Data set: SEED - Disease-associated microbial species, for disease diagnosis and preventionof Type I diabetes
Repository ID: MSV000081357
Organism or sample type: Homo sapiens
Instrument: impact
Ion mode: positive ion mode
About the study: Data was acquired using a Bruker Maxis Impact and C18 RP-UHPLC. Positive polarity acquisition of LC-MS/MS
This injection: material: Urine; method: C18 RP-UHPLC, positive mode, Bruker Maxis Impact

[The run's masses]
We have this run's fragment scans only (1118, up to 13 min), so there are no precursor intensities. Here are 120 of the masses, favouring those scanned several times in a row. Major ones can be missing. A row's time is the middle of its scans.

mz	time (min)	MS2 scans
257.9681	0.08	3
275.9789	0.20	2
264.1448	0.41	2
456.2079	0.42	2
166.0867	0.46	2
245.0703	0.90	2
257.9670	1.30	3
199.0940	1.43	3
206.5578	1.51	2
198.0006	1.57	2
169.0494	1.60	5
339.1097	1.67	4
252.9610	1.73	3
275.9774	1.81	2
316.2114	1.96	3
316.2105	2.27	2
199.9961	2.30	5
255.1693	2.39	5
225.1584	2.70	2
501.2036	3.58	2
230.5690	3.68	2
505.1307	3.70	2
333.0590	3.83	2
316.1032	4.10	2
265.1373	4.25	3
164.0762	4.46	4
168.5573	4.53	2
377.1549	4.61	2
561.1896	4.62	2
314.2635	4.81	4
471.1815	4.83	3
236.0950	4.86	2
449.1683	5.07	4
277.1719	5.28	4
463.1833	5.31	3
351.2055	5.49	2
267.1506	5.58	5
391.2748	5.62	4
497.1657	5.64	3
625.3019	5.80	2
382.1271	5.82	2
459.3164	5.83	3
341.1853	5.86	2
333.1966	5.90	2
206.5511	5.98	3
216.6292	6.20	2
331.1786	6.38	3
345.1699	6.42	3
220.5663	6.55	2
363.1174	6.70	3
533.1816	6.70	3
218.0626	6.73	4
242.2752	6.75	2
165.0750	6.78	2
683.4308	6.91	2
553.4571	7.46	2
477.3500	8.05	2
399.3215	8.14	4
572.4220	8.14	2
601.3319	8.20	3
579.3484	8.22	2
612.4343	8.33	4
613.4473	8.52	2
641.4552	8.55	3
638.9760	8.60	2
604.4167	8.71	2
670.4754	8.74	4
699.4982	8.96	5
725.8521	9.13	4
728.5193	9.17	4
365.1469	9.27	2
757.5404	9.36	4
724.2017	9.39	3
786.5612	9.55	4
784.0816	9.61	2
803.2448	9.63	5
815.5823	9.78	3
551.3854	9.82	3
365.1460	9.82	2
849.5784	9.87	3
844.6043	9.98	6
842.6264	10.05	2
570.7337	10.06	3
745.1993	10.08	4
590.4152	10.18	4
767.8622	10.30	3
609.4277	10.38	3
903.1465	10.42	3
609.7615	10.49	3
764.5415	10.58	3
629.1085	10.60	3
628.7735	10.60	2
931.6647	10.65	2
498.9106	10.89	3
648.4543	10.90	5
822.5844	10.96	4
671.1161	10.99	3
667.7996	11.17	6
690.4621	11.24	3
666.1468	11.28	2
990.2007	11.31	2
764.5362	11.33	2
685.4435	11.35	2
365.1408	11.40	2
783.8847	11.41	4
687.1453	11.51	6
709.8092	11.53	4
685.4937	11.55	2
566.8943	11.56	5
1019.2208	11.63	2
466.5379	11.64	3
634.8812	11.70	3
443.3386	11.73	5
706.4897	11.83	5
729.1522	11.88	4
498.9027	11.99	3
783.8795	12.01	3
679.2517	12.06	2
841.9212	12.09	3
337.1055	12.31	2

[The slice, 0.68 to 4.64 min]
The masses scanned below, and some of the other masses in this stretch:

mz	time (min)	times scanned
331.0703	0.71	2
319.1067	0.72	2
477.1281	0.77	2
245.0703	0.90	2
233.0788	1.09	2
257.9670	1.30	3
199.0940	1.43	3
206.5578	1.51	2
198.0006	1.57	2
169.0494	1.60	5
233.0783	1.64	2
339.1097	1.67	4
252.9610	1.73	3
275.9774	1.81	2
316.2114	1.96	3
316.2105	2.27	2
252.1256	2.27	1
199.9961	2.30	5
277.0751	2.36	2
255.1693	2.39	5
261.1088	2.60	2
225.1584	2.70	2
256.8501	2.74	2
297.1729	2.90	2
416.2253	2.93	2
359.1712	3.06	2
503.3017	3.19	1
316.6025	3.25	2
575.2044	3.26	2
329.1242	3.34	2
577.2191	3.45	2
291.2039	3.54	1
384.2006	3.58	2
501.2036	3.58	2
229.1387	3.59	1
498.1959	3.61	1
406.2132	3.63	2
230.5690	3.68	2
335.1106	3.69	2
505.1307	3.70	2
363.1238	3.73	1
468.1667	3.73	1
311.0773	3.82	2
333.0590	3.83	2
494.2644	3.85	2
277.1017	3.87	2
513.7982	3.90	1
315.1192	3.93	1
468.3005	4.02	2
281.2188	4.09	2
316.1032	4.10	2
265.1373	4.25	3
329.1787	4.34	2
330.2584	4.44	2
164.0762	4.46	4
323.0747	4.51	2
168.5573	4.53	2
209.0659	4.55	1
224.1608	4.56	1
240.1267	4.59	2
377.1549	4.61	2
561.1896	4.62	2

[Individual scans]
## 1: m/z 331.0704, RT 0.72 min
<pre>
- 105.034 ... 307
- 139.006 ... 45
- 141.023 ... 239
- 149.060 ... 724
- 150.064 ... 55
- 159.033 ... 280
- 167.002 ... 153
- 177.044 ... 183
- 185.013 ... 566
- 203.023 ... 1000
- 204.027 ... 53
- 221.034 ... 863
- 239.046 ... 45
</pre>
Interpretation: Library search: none. Tentative formulas, best first: C11H15N4O6S+ 0.12. Precursor loses C6H10O4 to 185.013.

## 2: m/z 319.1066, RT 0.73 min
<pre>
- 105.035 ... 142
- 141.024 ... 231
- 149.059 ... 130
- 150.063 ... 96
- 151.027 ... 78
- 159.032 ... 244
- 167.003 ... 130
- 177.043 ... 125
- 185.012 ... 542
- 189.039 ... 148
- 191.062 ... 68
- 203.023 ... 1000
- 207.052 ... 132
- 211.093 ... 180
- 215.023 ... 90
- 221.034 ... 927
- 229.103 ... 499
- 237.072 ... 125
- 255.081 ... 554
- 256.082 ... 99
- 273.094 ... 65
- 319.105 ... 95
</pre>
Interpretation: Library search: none. Tentative formulas, best first: C11H19N4O5S+ 0.21.

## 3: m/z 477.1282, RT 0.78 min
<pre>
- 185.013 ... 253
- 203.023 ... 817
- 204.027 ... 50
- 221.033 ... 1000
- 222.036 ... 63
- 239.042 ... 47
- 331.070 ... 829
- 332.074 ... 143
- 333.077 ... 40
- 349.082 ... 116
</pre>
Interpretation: Likely metal adduct ion.

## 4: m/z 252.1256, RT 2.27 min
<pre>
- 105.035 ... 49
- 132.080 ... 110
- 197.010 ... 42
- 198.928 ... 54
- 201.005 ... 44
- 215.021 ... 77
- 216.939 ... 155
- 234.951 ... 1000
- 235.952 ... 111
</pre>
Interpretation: Likely inorganic or metal-containing ion.

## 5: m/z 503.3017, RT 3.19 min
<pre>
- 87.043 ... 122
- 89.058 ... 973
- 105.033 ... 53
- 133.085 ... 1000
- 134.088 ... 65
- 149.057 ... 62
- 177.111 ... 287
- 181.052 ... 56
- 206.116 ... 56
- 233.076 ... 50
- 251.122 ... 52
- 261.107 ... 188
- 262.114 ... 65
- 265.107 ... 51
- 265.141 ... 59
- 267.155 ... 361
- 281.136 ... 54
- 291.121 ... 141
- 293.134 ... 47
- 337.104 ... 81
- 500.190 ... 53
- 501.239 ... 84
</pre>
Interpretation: Likely undecaethylene glycol, OCCOCCOCCOCCOCCOCCOCCOCCOCCOCCOCCO (C22H46O12, [M+H]+). Class: Organooxygen compounds. This scan alone may not settle the call.
Chance of each structure for C22H46O12 [M+H]+:
  undecaethylene glycol, OCCOCCOCCOCCOCCOCCOCCOCCOCCOCCOCCO 0.84
  none of these 0.16
Fragment ions:
  265.141: C15H21O4+
  265.107: C14H17O5+
  177.111: C8H17O4+
  133.085: C6H13O3+
  105.033: C7H5O+
  89.058: C4H9O2+
  87.043: C4H7O2+

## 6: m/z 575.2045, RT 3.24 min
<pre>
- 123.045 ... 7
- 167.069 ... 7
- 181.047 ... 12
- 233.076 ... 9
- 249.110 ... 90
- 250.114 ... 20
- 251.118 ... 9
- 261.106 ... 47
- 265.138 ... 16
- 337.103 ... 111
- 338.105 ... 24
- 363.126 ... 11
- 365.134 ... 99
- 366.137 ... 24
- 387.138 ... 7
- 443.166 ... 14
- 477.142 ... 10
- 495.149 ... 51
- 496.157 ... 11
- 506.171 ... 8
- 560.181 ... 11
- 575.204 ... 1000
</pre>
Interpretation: [M+Na]+ of C27H36O12; probably Lyoniside, COc1cc(C2c3c(cc(OC)c(O)c3OC)CC(CO)C2COC2OCC(O)C(O)C2O)cc(OC)c1O or a near isomer.
Chance of each structure for C27H36O12 [M+Na]+:
  Lyoniside, COc1cc(C2c3c(cc(OC)c(O)c3OC)CC(CO)C2COC2OCC(O)C(O)C2O)cc(OC)c1O 0.42
  none of these 0.58
Fragment ions:
  575.204: C27H36NaO12+ (precursor)
  443.166: C22H28NaO8+ loss of C5H8O4
  387.138: C19H24NaO7+ loss of C8H12O5
  365.134: C20H22NaO5+
  337.103: C18H18NaO5+
  233.076: C11H14NaO4+
  181.047: C7H10NaO4+
  123.045: C7H7O2+

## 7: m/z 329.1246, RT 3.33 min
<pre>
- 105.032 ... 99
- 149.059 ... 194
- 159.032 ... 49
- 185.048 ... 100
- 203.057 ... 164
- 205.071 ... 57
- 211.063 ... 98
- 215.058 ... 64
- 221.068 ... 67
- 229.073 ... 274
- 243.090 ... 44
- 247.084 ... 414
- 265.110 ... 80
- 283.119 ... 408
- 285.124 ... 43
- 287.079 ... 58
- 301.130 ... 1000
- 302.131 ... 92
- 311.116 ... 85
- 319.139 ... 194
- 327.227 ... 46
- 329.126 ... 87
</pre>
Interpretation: Likely metal adduct ion.

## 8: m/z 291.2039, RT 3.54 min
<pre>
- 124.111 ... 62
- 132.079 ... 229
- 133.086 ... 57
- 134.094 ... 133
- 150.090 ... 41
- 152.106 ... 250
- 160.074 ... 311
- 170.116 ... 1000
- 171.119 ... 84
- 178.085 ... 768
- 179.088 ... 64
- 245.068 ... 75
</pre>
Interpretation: Best ion formula, uncertain: C17H27N2O2+. This scan alone may not settle the call.
Fragment ions:
  178.085: C10H12NO2+ loss of C7H15N
  170.116: C9H16NO2+ loss of C8H11N
  160.074: C10H10NO+ loss of C7H17NO
  152.106: C9H14NO+ loss of C8H13NO
  150.090: C9H12NO+ loss of C8H15NO
  132.079: C9H10N+ loss of C8H17NO2
  124.111: C8H14N+ loss of C9H13NO2

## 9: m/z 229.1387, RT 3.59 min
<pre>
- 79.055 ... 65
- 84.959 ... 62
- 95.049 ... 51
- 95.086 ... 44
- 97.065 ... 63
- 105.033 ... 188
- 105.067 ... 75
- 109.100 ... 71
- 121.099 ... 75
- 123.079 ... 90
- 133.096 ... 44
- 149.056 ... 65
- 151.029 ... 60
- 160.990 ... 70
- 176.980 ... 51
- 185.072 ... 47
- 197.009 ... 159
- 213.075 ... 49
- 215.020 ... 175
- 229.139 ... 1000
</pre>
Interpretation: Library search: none. No confident formula. Fragments with one fitting formula: 79.055 C6H7+.

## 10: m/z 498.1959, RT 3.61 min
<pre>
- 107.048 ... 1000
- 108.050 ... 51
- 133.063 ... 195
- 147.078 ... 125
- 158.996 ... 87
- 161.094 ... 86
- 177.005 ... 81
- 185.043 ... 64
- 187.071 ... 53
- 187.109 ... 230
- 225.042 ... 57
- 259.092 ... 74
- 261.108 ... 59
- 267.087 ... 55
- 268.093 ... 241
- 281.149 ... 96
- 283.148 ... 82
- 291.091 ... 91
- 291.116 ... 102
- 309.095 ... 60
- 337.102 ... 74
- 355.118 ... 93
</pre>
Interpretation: Best ion formula, uncertain: C23H32NO11+.
Fragment ions:
  355.118: C20H19O6+
  309.095: C15H17O7+ loss of C8H15NO4
  291.091: C8H19O11+
  283.148: C22H19+
  267.087: C13H15O6+
  185.043: C8H9O5+
  107.048: C7H7O+

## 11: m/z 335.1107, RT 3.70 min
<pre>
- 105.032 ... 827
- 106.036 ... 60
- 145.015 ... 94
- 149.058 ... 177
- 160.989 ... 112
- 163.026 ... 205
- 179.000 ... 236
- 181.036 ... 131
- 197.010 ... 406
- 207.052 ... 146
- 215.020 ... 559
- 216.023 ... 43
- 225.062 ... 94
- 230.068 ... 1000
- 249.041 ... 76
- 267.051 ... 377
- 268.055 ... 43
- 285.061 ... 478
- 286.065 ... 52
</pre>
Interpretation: Likely metal adduct ion.

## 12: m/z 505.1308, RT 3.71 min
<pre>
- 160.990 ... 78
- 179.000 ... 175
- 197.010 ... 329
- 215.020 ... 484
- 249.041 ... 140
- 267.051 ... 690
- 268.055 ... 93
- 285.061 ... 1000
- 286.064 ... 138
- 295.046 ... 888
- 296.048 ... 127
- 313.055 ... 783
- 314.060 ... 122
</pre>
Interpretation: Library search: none. Tentative formulas, best first: C19H25N2O14+ 0.41.

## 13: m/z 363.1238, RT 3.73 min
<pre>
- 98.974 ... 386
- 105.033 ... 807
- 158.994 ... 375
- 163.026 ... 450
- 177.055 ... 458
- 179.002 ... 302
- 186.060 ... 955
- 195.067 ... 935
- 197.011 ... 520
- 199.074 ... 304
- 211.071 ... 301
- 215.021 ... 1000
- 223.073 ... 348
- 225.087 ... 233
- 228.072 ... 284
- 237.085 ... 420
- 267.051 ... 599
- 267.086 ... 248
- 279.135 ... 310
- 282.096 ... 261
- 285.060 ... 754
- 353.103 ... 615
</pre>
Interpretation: Probably not a sample metabolite as such: calcium adduct ion, CaC18H27O3S+.

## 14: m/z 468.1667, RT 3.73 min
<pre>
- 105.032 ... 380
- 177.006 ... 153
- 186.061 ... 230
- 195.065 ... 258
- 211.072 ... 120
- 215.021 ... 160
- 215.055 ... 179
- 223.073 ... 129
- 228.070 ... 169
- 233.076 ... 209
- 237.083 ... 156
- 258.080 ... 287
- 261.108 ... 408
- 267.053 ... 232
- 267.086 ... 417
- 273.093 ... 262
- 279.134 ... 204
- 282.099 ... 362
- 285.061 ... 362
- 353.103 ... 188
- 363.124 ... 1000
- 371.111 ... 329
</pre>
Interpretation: Probably not a sample metabolite as such: calcium adduct ion, CaC18H36O9S+.

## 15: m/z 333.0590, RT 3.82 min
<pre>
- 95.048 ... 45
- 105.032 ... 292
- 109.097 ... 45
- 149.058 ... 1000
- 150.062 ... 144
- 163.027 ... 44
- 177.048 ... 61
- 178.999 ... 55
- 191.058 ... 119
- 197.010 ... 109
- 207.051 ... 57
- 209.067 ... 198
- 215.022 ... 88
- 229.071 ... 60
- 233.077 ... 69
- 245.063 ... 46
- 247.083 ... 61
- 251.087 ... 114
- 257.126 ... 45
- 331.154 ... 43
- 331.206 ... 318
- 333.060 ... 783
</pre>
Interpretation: Tentatively Sulfadimethoxine, COc1cc(NS(=O)(=O)c2ccc(N)cc2)nc(OC)n1 or a related isomer (C12H14N4O4S, [M+Na]+). This scan alone may not settle the call.
Chance of each structure for C12H14N4O4S [M+Na]+:
  Sulfadimethoxine, COc1cc(NS(=O)(=O)c2ccc(N)cc2)nc(OC)n1 0.23
  none of these 0.77
Fragment ions:
  333.060: C12H14N4NaO4S+ (precursor)
  245.063: C9H10N4NaO3+ loss of C3H4OS
  197.010: C4H6N4NaO2S+ loss of C8H8O2
  178.999: C4H4N4NaOS+ loss of C8H10O3

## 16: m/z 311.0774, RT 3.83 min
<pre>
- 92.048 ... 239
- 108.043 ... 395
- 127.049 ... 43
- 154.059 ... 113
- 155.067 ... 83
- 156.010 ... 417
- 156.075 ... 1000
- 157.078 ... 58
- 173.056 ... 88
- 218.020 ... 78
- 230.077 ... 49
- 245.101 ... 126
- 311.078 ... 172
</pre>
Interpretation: Comes out with scan 15, and the two masses fit one molecule, C12H14N4O4S, as [M+Na]+ there and [M+H]+ here. Likely Sulfadimethoxine, COc1cc(NS(=O)(=O)c2ccc(N)cc2)nc(OC)n1 (C12H14N4O4S, [M+H]+). Class: Benzene and substituted derivatives.
Chance of each structure for C12H14N4O4S [M+H]+:
  Sulfadimethoxine, COc1cc(NS(=O)(=O)c2ccc(N)cc2)nc(OC)n1 0.79
  sulphamoprine, COc1cc(OC)nc(NS(=O)(=O)c2ccc(N)cc2)n1 0.09
  Sulfadoxine, COc1ncnc(NS(=O)(=O)c2ccc(N)cc2)c1OC 0.05
  none of these 0.07
Fragment ions:
  311.078: C12H15N4O4S+ (precursor)
  173.056: C6H9N2O4+ loss of C6H6N2S
  156.075: C6H10N3O2+ loss of C6H5NO2S
  154.059: C6H8N3O2+ loss of C6H7NO2S
  127.049: C5H7N2O2+ loss of C7H8N2O2S
  92.048: C6H6N+

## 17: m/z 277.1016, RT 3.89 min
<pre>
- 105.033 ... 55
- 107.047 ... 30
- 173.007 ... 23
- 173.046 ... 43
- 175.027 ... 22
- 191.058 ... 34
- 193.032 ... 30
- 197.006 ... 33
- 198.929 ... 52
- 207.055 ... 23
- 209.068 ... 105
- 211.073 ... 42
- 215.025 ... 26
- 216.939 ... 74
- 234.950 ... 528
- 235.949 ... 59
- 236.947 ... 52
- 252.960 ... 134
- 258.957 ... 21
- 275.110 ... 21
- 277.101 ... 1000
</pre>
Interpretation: Likely inorganic or metal-containing ion. This scan alone may not settle the call.

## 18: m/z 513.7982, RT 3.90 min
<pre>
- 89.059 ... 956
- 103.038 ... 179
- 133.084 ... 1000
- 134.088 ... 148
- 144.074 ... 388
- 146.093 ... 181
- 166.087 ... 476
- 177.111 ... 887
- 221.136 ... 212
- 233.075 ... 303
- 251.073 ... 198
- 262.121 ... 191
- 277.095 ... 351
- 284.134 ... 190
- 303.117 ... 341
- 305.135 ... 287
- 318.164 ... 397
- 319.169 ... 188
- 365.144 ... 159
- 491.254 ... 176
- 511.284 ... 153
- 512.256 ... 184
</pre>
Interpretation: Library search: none. No confident formula. Fragments with one fitting formula: 103.038 C4H7O3+, 89.059 C4H9O2+. Commonly read as 89.059 (polyethylene glycol unit), though other structures fit.

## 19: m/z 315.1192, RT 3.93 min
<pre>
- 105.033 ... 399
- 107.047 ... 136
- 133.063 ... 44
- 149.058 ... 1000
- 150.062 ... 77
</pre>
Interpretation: Likely Diethylene glycol dibenzoate, O=C(OCCOCCOC(=O)c1ccccc1)c1ccccc1 (C18H18O5, [M+H]+). This scan alone may not settle the call.
Chance of each structure for C18H18O5 [M+H]+:
  Diethylene glycol dibenzoate, O=C(OCCOCCOC(=O)c1ccccc1)c1ccccc1 0.77
  none of these 0.23
Fragment ions:
  149.058: C9H9O2+ loss of C9H10O3
  133.063: C9H9O+ loss of C9H10O4
  105.033: C7H5O+ benzoyl

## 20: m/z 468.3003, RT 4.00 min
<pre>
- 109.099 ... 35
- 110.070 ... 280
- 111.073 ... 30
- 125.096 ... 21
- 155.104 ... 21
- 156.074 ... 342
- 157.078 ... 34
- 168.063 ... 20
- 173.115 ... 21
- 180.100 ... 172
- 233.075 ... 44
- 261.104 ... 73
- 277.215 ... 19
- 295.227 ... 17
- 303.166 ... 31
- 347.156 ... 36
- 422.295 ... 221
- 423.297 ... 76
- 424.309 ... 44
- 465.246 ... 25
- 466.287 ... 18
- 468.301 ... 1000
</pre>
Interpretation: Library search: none. No confident formula. Precursor loses CO2 to 424.309, CH2O2 to 422.295.

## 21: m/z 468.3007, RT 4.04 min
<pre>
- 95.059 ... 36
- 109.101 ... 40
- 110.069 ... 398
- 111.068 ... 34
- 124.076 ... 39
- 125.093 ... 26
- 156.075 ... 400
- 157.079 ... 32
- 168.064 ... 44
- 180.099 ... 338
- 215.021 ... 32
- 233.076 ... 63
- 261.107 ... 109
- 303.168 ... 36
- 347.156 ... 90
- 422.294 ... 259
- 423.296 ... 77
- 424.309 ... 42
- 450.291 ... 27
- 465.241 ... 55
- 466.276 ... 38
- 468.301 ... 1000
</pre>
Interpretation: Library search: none. No confident formula. Precursor loses CO2 to 424.309, CH2O2 to 422.294.

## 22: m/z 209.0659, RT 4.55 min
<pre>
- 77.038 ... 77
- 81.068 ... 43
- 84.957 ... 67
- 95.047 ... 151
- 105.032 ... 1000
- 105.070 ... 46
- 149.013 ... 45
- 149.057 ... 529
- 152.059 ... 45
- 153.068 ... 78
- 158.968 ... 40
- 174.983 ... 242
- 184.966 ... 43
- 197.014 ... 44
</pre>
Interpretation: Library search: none. Tentative formulas, best first: C8H9N4O3+ 0.36.

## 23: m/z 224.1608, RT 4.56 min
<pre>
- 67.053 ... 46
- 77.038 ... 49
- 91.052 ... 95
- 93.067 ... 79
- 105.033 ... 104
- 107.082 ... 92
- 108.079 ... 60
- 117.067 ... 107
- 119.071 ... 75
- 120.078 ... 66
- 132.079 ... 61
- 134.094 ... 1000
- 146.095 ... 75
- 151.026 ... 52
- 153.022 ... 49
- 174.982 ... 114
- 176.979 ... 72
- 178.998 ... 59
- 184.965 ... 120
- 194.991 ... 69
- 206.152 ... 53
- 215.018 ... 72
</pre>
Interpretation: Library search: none. Tentative formulas, best first: C8H22N3O4+ 0.58. The first would be C8H21N3O4 as [M+H]+. If C8H22N3O4+: assigned product ions: 206.152 C8H20N3O3+, 120.078 C3H10N3O2+, 119.071 C5H11O3+, 117.067 C4H9N2O2+, 108.079 C7H10N+, 107.082 C3H11N2O2+, 105.033 C7H5O+, 93.067 C2H9N2O2+, 91.052 C2H7N2O2+, 77.038 C6H5+, 67.053 C5H7+.

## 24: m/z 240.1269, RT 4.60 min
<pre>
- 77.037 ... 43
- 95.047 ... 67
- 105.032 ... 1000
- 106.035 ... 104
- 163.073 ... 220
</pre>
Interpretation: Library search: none. Tentative formulas, best first: C12H19ClN3+ 0.22.

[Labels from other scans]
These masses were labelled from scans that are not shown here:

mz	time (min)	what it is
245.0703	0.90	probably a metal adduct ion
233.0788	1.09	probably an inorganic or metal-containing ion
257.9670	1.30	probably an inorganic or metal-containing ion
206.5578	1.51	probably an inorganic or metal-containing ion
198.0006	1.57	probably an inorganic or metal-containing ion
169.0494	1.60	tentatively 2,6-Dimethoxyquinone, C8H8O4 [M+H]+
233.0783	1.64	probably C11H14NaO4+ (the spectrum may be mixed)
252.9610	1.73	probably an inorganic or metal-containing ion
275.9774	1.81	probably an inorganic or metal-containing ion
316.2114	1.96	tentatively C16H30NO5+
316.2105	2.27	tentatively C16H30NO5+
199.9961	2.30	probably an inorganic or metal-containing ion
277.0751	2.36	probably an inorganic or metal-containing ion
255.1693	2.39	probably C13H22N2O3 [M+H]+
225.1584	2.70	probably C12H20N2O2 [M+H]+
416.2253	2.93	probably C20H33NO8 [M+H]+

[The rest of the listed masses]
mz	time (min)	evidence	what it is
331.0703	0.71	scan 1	unlabelled
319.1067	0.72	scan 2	unlabelled
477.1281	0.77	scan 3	probably a metal adduct ion
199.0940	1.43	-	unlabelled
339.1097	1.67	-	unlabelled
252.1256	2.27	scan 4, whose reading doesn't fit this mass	unlabelled
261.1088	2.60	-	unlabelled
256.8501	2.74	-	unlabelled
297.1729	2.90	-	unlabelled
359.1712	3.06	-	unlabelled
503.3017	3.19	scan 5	likely undecaethylene glycol, C22H46O12 [M+H]+, usually a lab contaminant
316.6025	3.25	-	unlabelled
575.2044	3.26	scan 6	likely Lyoniside or an isomer, C27H36O12 [M+Na]+
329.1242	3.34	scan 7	probably a metal adduct ion
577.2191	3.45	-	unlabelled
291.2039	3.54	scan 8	tentatively C17H27N2O2+
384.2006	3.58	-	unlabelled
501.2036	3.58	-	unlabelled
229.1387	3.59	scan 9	unlabelled
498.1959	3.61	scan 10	tentatively C23H32NO11+
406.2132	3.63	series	probably a PEG-type polymer or detergent, one of a series with steps of C2H4O
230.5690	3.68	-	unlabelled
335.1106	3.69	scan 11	probably a metal adduct ion
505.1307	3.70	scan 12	unlabelled
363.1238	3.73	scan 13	probably a calcium adduct ion
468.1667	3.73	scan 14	probably a calcium adduct ion
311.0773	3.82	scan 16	likely Sulfadimethoxine, C12H14N4O4S [M+H]+, often an added standard
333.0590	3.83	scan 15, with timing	probably [M+Na]+ of the molecule that gives 311.0773 (likely Sulfadimethoxine), often an added standard
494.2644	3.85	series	probably a PEG-type polymer or detergent, one of a series with steps of C2H4O
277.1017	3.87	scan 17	probably an inorganic or metal-containing ion
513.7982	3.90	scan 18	unlabelled
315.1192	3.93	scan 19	likely Diethylene glycol dibenzoate, C18H18O5 [M+H]+, usually a lab contaminant
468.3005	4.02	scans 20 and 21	unlabelled
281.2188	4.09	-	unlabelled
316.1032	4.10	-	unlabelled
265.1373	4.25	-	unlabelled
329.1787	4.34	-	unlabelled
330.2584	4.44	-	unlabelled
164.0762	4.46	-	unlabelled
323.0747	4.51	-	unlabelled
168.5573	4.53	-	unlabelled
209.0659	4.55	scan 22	unlabelled
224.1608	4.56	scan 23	unlabelled
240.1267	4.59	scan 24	unlabelled
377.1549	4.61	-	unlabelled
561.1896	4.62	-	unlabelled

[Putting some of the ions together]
- At 3.82 min, 2 masses probably come from one molecule, likely Sulfadimethoxine (C12H14N4O4S), often an added standard: 311.0773 [M+H]+ and 333.0590 [M+Na]+.